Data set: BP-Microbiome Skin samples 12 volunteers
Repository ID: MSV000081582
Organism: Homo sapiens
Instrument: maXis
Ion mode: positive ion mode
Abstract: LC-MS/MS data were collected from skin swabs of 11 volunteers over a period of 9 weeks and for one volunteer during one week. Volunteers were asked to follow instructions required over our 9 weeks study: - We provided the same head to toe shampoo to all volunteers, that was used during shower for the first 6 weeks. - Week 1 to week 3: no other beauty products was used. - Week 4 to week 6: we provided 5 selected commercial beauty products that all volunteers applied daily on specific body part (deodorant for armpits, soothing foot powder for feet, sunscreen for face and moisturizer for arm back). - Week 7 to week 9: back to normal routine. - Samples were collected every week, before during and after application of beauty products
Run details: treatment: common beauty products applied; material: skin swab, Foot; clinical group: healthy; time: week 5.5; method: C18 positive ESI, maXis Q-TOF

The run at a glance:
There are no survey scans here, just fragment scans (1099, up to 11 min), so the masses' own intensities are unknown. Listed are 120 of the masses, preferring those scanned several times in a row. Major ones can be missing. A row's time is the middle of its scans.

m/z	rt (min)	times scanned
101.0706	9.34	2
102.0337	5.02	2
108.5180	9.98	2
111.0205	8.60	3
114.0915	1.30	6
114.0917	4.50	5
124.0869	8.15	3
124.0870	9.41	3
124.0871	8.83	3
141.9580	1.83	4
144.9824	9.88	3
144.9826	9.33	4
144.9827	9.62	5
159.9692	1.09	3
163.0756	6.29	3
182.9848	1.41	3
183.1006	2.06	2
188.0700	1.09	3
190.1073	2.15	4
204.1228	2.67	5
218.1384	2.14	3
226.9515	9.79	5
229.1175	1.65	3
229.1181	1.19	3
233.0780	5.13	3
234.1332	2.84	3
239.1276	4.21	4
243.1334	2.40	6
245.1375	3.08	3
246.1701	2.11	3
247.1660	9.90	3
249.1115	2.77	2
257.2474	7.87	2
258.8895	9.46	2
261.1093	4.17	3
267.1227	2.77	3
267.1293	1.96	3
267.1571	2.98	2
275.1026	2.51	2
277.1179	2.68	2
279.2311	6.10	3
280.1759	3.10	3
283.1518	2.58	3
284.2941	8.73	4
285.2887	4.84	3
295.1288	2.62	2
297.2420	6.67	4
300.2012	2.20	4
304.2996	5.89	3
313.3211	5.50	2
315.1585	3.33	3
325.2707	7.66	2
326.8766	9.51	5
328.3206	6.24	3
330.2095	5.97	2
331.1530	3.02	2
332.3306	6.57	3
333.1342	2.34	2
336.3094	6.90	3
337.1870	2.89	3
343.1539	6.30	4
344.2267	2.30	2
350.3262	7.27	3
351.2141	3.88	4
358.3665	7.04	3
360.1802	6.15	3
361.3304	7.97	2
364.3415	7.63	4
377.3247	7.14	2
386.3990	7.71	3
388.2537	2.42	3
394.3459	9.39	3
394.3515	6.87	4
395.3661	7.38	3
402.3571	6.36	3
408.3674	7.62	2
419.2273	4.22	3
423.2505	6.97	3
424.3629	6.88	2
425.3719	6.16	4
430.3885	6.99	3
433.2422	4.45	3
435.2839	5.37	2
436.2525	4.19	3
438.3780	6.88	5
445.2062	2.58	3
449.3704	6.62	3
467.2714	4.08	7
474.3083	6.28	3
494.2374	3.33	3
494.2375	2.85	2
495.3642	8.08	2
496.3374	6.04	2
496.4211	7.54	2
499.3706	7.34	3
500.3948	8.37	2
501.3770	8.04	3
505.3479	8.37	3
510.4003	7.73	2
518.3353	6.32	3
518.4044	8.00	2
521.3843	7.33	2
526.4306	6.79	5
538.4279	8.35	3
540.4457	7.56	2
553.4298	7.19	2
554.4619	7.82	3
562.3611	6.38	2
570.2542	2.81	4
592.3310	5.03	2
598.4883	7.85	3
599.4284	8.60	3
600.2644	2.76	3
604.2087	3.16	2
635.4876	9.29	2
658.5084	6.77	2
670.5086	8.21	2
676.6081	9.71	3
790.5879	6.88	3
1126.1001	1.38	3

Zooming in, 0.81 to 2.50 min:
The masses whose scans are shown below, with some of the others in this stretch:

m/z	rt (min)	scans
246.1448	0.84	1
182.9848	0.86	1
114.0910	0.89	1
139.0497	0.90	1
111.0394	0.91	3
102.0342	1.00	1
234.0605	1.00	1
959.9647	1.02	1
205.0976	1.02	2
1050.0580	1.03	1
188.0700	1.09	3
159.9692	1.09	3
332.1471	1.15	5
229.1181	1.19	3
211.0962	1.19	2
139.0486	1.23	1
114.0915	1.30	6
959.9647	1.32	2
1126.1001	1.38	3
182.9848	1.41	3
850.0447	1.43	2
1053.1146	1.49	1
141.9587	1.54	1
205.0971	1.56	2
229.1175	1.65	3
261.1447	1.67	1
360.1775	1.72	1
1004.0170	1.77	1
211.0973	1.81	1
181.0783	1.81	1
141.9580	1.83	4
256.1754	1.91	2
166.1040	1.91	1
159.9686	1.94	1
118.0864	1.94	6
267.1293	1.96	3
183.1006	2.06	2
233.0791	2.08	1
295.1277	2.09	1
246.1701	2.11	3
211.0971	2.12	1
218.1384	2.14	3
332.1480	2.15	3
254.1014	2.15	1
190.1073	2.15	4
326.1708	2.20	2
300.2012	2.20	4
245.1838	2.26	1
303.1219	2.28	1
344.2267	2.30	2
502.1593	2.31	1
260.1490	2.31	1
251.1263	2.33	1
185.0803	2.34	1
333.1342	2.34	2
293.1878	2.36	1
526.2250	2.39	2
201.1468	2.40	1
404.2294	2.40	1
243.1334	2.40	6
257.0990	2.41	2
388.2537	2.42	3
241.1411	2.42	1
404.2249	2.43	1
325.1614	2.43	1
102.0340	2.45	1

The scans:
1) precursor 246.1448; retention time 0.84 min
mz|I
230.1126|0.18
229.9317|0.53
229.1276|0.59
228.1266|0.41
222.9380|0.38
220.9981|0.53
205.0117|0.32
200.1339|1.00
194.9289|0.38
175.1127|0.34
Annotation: The ion is C10H20N3O4+. A better scan would help confirm this. Much of the strong signal is not assigned to this ion.

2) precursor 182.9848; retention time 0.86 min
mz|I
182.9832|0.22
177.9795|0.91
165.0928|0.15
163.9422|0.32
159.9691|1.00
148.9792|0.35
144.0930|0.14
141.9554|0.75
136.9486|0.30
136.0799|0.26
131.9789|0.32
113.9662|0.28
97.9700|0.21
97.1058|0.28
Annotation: Reads as inorganic or metal-containing ion. A better scan would help confirm this. Confidence 0.78.

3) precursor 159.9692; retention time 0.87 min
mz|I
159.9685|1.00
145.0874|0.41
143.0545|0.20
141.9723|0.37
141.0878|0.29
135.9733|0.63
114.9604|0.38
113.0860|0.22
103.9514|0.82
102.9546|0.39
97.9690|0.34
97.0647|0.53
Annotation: Ion formula probably C4H2NO4S+. A better scan would help confirm this. Much of the strong signal is not assigned to this ion.

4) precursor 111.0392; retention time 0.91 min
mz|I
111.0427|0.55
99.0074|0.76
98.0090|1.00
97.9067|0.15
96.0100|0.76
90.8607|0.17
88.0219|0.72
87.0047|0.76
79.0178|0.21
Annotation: No confident formula. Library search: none.

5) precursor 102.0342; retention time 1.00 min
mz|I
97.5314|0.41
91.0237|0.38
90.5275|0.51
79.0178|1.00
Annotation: Ion formula probably C7H4N+. May be an in-source fragment. Much of the strong signal is not assigned to this ion.

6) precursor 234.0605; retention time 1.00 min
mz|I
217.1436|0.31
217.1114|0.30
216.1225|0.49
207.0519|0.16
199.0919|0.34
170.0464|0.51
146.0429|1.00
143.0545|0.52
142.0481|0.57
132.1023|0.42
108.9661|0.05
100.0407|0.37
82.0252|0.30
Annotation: Ion formula probably C8H12NO7+. The call may need more than this one scan.

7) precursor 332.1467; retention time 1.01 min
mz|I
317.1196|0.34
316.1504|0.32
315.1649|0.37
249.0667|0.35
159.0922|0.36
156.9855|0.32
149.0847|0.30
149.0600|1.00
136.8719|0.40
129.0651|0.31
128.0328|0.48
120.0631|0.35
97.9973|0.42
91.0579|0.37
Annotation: Ion formula probably C18H22NO5+. A better scan would help confirm this. Much of the strong signal is not assigned to this ion.

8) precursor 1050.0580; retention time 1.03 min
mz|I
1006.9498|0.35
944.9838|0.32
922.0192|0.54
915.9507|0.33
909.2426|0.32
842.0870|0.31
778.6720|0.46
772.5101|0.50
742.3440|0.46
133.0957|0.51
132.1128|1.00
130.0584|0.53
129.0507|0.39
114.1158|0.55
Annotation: Fragments with one fitting formula: 133.0957 C5H13N2O2+, 132.1128 C5H14N3O+. No confident formula. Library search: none.

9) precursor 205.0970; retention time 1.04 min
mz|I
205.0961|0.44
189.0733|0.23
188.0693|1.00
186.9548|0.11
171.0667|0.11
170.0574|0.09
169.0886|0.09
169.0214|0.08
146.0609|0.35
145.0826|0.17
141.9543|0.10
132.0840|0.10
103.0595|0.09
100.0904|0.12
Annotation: [M+H]+ of C11H12N2O2, probably Tryptophan, NC(Cc1c[nH]c2ccccc12)C(=O)O. Confidence 0.79. Likely class: Indoles and derivatives. A better scan would help confirm this.
Annotated peaks:
146.0609 C9H8NO+ loss of C2H5NO
188.0693 C11H10NO2+ loss of NH3
205.0961 C11H13N2O2+ (precursor)
Possible structures for C11H12N2O2 [M+H]+ (probability):
79% Tryptophan, NC(Cc1c[nH]c2ccccc12)C(=O)O
21% other

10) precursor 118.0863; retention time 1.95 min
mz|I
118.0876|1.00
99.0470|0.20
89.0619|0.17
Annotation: Ion formula probably C5H12NO2+. A better scan would help confirm this.

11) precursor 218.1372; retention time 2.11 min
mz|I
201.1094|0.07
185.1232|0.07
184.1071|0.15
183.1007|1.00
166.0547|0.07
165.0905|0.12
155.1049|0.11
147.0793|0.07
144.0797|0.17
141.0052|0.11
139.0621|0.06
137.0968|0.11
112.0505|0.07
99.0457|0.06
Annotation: The ion is C10H20NO4+. Confidence 0.92.
Annotated peaks:
137.0968 C9H13O+
147.0793 C10H11O+
165.0905 C10H13O2+ loss of 2 H2O + NH3
183.1007 C10H15O3+ loss of H2O + NH3

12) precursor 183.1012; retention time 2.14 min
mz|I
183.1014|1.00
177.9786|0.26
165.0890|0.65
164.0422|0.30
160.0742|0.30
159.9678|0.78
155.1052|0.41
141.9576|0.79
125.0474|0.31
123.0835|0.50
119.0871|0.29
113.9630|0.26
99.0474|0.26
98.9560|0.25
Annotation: Ion formula probably C10H15O3+. Much of the strong signal is not assigned to this ion.

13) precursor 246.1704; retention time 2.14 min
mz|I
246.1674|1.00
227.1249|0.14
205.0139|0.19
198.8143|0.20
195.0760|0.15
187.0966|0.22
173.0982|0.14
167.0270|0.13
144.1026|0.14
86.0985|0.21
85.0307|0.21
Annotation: Ion formula probably C12H24NO4+.

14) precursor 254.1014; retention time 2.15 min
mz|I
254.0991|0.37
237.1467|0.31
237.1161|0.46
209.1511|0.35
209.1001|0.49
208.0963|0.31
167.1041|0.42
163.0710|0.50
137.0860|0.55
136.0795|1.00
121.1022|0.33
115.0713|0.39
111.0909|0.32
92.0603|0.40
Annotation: The ion is C12H16NO5+. A better scan would help confirm this. Much of the strong signal is not assigned to this ion.

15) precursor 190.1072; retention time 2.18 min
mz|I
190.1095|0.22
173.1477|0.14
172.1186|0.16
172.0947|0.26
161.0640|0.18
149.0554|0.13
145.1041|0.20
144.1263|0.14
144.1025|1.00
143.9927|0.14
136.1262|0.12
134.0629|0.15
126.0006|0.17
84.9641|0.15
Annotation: Ion formula probably C8H16NO4+.

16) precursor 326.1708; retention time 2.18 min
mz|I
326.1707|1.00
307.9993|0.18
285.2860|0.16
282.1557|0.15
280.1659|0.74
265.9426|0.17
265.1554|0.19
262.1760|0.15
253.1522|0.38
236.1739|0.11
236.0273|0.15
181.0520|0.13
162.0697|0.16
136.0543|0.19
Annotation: Ion formula probably C15H24N3O5+. A better scan would help confirm this.

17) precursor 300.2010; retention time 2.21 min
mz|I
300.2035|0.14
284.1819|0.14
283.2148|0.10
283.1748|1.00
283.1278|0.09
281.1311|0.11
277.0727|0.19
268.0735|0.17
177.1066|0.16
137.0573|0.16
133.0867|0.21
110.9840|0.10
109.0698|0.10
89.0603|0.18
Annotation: [M+NH4]+ of C12H26O7, probably Hexaethylene glycol, OCCOCCOCCOCCOCCOCCO. A better scan would help confirm this. Confidence 0.89.
Annotated peaks:
89.0603 C4H9O2+
133.0867 C6H13O3+
283.1748 C12H27O7+ loss of NH3
300.2035 C12H30NO7+ (precursor)
Possible structures for C12H26O7 [M+NH4]+ (probability):
89% Hexaethylene glycol, OCCOCCOCCOCCOCCOCCO
11% other

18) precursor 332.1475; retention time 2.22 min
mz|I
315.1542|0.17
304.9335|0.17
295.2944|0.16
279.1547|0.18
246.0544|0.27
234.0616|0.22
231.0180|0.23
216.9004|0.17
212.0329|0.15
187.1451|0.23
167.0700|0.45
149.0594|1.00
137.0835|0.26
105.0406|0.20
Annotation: Ion formula probably C18H22NO5+. A better scan would help confirm this.

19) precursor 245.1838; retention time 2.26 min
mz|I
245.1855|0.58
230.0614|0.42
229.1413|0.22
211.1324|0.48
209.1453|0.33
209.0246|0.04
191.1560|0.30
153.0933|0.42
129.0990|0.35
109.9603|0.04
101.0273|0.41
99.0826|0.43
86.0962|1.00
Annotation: Ion formula probably C12H25N2O3+. A better scan would help confirm this. Much of the strong signal is not assigned to this ion.

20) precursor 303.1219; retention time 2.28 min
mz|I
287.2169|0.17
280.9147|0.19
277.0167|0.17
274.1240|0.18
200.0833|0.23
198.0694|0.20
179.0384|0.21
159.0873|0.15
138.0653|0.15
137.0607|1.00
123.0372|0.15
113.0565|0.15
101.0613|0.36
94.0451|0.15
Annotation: Ion formula probably C17H19O5+. A better scan would help confirm this. Much of the strong signal is not assigned to this ion.

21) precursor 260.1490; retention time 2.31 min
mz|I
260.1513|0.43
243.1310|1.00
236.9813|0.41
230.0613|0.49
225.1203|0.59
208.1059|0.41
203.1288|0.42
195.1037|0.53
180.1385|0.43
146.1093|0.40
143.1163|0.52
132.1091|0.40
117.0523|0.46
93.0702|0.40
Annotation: Fragments with one fitting formula: 93.0702 C7H9+. No confident formula. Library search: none.

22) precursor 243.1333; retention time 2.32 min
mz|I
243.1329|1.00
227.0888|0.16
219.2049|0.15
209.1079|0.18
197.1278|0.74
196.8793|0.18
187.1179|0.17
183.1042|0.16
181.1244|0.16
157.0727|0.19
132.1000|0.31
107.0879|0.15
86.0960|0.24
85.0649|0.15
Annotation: Ion formula probably C11H19N2O4+.

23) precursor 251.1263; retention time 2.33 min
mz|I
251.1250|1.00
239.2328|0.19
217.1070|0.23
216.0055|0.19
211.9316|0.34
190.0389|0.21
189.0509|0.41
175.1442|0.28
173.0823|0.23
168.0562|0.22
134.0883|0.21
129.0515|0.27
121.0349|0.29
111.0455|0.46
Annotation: Ion formula probably C12H20NaO4+. A better scan would help confirm this.

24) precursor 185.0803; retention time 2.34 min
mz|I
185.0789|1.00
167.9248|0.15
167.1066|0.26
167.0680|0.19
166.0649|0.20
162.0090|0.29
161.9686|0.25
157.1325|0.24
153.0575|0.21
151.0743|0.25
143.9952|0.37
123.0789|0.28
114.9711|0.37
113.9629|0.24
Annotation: Ion formula probably C9H13O4+. A better scan would help confirm this. Much of the strong signal is not assigned to this ion.

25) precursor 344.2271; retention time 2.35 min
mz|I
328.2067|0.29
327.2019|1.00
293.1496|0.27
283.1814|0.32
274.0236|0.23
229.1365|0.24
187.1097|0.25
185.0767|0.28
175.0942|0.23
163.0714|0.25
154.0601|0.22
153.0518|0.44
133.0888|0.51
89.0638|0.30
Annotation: The ion is C14H34NO8+. A better scan would help confirm this. Much of the strong signal is not assigned to this ion.

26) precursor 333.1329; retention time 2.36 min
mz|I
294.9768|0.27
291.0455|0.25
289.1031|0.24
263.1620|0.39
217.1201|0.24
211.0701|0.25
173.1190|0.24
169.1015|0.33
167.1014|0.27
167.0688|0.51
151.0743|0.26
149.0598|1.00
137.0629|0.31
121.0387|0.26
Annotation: Ion formula probably C18H21O6+. Much of the strong signal is not assigned to this ion.

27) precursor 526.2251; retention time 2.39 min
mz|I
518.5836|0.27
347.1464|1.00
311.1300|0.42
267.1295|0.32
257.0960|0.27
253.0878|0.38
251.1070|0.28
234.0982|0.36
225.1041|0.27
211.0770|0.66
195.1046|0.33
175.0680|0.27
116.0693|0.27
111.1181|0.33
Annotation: Fragments with one fitting formula: 116.0693 C5H10NO2+, 111.1181 C8H15+. No confident formula. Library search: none.

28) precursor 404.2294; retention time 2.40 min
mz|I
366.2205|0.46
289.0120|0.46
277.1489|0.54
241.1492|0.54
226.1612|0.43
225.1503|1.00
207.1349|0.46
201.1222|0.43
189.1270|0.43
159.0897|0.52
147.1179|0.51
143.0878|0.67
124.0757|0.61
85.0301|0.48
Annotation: Ion formula probably C19H34NO8+. A better scan would help confirm this. Much of the strong signal is not assigned to this ion.

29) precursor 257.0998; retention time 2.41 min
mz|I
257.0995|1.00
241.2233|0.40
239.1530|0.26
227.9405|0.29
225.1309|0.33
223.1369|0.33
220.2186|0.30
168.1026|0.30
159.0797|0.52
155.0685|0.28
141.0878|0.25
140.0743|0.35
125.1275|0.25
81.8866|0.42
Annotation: The ion is C10H18NaO6+. This ion alone may not settle the call. Much of the strong signal is not assigned to this ion.

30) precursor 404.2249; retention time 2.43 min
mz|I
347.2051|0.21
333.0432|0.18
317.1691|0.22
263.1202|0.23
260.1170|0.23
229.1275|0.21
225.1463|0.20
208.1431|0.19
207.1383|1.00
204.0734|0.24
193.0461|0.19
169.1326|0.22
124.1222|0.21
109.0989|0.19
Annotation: Ion formula probably C19H34NO8+. A better scan would help confirm this. Much of the strong signal is not assigned to this ion.

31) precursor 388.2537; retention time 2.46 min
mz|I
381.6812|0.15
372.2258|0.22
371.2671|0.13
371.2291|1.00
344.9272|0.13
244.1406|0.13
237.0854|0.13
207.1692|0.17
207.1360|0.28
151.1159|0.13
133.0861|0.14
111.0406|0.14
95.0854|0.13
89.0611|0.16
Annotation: Ion formula probably C16H38NO9+. A better scan would help confirm this.

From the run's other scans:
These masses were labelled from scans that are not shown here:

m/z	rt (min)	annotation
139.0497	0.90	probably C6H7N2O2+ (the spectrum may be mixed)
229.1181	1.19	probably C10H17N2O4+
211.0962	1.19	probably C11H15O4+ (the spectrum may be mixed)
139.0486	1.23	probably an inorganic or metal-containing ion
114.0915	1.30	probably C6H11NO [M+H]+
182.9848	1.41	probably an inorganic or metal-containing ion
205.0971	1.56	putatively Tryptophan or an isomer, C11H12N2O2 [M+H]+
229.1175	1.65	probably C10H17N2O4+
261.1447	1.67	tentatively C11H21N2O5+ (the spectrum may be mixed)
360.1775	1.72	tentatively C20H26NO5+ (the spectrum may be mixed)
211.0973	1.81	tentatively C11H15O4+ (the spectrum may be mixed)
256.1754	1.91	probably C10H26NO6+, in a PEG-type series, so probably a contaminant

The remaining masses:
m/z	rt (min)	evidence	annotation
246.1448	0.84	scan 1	probably C10H20N3O4+ (the spectrum may be mixed)
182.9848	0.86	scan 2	probably an inorganic or metal-containing ion
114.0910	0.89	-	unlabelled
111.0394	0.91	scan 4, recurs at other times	unlabelled (perhaps background, or a peak's tail)
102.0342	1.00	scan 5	tentatively C7H4N+ (the spectrum may be mixed)
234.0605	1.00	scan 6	tentatively C8H12NO7+
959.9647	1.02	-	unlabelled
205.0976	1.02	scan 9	likely Tryptophan, C11H12N2O2 [M+H]+
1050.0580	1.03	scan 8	unlabelled
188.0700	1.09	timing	probably [M+H-NH3]+ of the molecule that gives 205.0976 (likely Tryptophan)
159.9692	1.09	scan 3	tentatively C4H2NO4S+ (the spectrum may be mixed)
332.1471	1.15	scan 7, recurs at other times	tentatively C18H22NO5+ (the spectrum may be mixed) (perhaps background, or a peak's tail)
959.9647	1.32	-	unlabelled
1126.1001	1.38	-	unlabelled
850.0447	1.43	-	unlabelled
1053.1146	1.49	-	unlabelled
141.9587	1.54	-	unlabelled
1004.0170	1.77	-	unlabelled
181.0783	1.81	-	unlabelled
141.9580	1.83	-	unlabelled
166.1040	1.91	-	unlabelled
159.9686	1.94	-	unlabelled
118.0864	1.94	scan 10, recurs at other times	tentatively C5H12NO2+ (perhaps background, or a peak's tail)
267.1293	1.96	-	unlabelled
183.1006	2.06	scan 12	tentatively C10H15O3+ (the spectrum may be mixed)
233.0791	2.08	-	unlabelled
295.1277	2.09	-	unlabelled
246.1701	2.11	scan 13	tentatively C12H24NO4+
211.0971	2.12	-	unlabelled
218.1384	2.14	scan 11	C10H20NO4+
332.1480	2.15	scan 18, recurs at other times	tentatively C18H22NO5+ (perhaps background, or a peak's tail)
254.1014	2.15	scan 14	probably C12H16NO5+ (the spectrum may be mixed)
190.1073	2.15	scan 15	tentatively C8H16NO4+
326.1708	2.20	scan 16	tentatively C15H24N3O5+
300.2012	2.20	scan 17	likely Hexaethylene glycol, C12H26O7 [M+NH4]+, usually a lab contaminant
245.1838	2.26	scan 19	tentatively C12H25N2O3+ (the spectrum may be mixed)
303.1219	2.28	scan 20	tentatively C17H19O5+ (the spectrum may be mixed)
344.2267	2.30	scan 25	probably C14H34NO8+ (the spectrum may be mixed), in a PEG-type series, so probably a contaminant
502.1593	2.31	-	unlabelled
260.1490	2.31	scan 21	unlabelled
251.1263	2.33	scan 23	tentatively C12H20NaO4+
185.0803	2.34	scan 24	tentatively C9H13O4+ (the spectrum may be mixed)
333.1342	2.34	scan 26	tentatively C18H21O6+ (the spectrum may be mixed)
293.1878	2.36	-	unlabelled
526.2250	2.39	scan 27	unlabelled
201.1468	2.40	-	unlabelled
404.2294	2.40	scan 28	tentatively C19H34NO8+ (the spectrum may be mixed)
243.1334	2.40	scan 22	tentatively C11H19N2O4+
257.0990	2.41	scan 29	probably C10H18NaO6+ (the spectrum may be mixed)
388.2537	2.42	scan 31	tentatively C16H38NO9+, in a PEG-type series, so probably a contaminant
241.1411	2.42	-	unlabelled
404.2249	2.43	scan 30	tentatively C19H34NO8+ (the spectrum may be mixed)
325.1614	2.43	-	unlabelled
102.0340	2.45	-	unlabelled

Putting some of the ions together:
- At 1.02 min, 2 masses probably come from one molecule, likely Tryptophan (C11H12N2O2): 205.0976 [M+H]+ and 188.0700 [M+H-NH3]+.